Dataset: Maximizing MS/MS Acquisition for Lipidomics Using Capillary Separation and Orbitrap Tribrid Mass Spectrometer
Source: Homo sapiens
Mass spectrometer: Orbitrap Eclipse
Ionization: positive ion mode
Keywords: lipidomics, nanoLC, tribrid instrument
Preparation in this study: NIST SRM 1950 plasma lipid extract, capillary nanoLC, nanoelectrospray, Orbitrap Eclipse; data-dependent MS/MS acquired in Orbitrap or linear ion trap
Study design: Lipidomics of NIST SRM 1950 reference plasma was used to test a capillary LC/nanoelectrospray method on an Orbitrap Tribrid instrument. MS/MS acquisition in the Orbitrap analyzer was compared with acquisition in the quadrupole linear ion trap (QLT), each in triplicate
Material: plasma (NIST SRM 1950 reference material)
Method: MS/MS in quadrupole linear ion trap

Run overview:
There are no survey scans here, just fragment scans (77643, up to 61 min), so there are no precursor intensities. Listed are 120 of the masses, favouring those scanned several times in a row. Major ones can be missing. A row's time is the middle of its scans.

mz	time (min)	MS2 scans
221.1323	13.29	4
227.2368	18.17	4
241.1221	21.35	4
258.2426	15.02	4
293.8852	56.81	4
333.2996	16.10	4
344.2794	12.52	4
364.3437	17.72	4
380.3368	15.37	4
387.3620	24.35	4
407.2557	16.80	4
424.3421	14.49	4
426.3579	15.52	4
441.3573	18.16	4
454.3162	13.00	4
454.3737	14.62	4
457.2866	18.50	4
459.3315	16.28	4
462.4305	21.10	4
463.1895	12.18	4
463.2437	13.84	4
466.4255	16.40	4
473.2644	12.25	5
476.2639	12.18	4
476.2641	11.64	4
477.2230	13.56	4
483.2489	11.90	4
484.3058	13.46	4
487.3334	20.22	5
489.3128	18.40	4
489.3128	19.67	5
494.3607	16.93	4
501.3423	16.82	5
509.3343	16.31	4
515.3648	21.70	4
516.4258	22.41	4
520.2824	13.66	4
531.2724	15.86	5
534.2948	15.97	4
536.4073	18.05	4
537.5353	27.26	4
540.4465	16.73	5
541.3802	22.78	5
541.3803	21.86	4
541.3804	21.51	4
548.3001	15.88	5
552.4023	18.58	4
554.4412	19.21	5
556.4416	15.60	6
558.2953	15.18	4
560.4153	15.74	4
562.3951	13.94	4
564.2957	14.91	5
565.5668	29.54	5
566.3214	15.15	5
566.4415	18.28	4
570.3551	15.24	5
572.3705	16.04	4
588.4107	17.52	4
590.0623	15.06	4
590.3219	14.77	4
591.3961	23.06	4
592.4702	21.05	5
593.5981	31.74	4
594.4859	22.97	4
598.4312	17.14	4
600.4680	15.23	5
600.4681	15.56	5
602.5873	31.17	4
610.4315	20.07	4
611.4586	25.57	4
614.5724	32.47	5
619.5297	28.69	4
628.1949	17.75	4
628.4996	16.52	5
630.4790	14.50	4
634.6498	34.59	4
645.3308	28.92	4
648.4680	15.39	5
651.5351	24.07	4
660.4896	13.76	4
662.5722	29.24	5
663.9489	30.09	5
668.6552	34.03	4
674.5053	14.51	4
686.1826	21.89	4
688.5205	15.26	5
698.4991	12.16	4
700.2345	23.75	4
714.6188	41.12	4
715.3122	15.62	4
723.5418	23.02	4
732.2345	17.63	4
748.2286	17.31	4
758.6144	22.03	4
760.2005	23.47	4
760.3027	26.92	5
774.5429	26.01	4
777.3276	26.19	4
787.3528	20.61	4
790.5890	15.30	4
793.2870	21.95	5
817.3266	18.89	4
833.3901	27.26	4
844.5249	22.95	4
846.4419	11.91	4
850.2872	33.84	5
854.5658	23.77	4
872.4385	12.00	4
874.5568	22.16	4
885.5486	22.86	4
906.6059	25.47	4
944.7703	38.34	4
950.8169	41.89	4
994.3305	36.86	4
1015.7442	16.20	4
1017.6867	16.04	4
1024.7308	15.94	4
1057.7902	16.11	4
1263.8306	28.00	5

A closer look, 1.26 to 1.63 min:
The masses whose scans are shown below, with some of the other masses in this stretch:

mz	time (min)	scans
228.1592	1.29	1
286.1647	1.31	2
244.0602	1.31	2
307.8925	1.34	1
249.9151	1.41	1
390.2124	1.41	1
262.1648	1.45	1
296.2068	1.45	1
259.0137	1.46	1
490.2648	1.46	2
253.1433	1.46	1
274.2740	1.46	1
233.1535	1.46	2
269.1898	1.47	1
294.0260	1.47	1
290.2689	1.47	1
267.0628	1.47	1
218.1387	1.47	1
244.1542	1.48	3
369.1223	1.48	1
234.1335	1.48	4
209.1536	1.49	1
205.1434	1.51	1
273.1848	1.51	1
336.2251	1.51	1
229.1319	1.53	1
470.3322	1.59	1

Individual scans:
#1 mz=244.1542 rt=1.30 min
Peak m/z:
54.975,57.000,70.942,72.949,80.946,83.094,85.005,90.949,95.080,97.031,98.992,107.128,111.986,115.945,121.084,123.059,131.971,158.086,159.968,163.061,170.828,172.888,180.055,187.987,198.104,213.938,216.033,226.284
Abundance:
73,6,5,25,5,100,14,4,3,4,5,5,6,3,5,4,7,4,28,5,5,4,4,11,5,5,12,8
Best ion formula, uncertain: C12H22NO4+. Some main peaks are unassigned, so the spectrum may be mixed.

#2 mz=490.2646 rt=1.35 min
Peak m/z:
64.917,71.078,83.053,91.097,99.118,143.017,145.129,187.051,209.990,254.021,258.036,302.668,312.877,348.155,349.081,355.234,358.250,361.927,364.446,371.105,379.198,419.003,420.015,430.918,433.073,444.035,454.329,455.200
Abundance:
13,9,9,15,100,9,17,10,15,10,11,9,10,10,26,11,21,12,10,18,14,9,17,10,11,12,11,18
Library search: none. No confident formula.

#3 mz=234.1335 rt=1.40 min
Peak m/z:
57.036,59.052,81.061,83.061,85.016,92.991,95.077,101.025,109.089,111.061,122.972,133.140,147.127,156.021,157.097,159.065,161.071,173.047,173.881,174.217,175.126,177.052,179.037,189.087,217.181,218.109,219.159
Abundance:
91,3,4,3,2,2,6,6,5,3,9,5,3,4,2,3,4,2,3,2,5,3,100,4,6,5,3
Best ion formula, uncertain: C10H20NO5+. Some main peaks are unassigned, so the spectrum may be mixed.

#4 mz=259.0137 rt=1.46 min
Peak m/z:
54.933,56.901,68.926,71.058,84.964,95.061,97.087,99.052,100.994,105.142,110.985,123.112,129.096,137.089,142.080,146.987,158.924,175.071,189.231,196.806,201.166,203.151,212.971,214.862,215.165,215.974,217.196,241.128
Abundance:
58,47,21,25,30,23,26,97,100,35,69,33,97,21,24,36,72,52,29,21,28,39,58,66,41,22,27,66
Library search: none. No confident formula. Losses from the precursor: C2H6O to 212.971.

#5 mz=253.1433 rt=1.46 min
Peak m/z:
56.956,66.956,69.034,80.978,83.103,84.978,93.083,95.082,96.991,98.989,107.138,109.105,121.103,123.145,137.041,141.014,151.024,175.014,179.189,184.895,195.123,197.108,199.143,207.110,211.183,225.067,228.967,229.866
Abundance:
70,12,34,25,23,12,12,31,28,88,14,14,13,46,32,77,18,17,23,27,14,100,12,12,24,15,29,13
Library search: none. No confident formula.

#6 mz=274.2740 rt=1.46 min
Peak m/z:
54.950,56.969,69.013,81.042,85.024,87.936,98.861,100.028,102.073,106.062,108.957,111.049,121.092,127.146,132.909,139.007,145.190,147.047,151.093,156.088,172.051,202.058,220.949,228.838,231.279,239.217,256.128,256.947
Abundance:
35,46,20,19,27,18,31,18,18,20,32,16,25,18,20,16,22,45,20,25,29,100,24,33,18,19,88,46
Best ion formula, uncertain: C16H36NO2+.

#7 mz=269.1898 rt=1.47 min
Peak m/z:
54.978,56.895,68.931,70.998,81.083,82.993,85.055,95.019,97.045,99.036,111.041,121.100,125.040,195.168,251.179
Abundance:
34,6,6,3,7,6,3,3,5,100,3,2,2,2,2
Best ion formula, uncertain: C19H25O+. Another ion of the same compound would help confirm this. Some main peaks are unassigned, so the spectrum may be mixed.

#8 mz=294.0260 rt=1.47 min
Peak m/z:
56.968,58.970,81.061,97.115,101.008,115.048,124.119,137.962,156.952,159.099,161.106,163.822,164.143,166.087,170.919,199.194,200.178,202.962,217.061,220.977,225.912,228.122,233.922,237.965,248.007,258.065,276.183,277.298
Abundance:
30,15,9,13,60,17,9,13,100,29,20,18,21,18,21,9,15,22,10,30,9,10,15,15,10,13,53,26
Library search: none. No confident formula. Losses from the precursor: C3H9NO2 to 202.962.

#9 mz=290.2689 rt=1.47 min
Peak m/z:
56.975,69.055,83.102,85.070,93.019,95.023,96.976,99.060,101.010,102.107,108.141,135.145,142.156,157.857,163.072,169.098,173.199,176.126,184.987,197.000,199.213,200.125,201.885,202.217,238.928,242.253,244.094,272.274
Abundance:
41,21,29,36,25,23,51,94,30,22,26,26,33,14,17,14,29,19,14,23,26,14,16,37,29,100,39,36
Best ion formula, uncertain: C16H36NO3+. Some main peaks are unassigned, so the spectrum may be mixed.

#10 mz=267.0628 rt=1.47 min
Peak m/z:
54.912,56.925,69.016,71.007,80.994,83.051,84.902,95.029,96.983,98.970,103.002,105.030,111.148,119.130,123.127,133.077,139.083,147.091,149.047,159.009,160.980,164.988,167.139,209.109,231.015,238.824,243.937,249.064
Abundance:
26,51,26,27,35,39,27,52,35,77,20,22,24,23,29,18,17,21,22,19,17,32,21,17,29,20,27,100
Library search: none. No confident formula.

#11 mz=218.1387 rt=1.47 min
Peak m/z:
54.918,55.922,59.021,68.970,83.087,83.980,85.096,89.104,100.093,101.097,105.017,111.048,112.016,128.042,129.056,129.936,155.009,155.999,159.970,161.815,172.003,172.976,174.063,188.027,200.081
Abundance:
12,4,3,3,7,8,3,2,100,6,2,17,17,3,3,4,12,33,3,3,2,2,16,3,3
Best ion formula, uncertain: C10H20NO4+. Some main peaks are unassigned, so the spectrum may be mixed.

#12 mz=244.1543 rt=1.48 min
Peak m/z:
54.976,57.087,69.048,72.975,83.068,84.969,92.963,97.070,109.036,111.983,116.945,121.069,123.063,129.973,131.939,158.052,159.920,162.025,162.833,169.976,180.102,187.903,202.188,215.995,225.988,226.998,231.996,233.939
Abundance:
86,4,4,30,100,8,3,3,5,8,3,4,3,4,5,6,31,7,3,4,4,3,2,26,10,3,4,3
Composition C12H22NO4+; not identified further. A better scan would help confirm this. Some main peaks are unassigned, so the spectrum may be mixed.

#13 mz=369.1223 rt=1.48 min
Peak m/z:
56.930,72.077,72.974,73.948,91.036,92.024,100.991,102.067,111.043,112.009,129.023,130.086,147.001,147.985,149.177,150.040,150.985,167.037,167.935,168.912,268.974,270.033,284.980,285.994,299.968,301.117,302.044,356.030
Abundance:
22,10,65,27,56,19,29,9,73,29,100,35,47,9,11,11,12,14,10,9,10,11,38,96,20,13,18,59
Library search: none. No confident formula.

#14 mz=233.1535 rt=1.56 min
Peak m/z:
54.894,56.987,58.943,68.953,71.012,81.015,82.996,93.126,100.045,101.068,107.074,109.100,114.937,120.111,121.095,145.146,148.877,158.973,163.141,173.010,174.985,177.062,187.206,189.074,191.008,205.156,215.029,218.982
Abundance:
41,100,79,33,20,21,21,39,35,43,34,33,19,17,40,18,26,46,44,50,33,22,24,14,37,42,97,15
Best ion formula, uncertain: C15H21O2+. Some main peaks are unassigned, so the spectrum may be mixed.

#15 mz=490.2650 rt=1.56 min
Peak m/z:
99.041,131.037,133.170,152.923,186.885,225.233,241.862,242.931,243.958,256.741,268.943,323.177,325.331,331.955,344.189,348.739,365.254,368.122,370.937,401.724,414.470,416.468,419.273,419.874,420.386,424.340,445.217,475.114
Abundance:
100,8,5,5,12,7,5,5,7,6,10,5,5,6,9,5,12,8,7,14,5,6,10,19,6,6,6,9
Best ion formula, uncertain: C23H40NO10+. Some main peaks are unassigned, so the spectrum may be mixed.

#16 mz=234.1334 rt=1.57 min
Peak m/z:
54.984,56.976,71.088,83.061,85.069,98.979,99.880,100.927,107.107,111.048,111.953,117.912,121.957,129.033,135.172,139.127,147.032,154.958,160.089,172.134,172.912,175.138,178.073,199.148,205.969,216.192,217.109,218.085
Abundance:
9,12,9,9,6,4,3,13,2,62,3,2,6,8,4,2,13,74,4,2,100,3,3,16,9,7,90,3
Best ion formula, uncertain: C10H20NO5+. Another ion of the same compound would help confirm this. Some main peaks are unassigned, so the spectrum may be mixed.

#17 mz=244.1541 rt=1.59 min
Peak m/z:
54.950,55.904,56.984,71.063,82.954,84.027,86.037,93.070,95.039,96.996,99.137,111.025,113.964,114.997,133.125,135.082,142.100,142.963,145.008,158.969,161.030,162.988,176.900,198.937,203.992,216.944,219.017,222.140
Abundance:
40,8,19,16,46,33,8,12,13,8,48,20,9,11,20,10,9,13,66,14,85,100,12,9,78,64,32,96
Composition C12H22NO4+; not identified further. A better scan would help confirm this. Some main peaks are unassigned, so the spectrum may be mixed.

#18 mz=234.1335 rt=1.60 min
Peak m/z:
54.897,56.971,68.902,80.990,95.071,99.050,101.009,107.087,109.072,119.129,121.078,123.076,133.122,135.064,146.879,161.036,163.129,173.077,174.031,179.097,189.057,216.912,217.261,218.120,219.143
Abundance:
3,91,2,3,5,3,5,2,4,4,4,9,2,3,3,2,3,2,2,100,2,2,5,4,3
Best ion formula, uncertain: C10H20NO5+. Another ion of the same compound would help confirm this. Some main peaks are unassigned, so the spectrum may be mixed.

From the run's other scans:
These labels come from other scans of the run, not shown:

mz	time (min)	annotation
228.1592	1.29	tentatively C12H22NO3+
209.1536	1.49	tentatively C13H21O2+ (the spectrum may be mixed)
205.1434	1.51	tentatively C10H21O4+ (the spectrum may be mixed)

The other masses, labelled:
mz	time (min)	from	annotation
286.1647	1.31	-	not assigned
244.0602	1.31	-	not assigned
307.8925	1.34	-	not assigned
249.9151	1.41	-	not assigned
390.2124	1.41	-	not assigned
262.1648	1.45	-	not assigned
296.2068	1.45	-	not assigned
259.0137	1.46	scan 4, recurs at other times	not assigned (perhaps background, or a peak's tail)
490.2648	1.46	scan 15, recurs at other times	tentatively C23H40NO10+ (the spectrum may be mixed) (perhaps background, or a peak's tail)
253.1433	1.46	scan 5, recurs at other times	not assigned (perhaps background, or a peak's tail)
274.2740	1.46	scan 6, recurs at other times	tentatively C16H36NO2+ (perhaps background, or a peak's tail)
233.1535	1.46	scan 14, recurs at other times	tentatively C15H21O2+ (the spectrum may be mixed) (perhaps background, or a peak's tail)
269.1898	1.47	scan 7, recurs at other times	tentatively C19H25O+ (the spectrum may be mixed) (perhaps background, or a peak's tail)
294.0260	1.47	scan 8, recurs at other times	not assigned (perhaps background, or a peak's tail)
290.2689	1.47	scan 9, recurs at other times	tentatively C16H36NO3+ (the spectrum may be mixed) (perhaps background, or a peak's tail)
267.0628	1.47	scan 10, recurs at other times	not assigned (perhaps background, or a peak's tail)
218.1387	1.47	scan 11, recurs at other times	tentatively C10H20NO4+ (the spectrum may be mixed) (perhaps background, or a peak's tail)
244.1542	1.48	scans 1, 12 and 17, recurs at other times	tentatively C12H22NO4+ (the spectrum may be mixed) (perhaps background, or a peak's tail)
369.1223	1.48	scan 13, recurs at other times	not assigned (perhaps background, or a peak's tail)
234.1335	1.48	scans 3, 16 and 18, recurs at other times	tentatively C10H20NO5+ (the spectrum may be mixed) (perhaps background, or a peak's tail)
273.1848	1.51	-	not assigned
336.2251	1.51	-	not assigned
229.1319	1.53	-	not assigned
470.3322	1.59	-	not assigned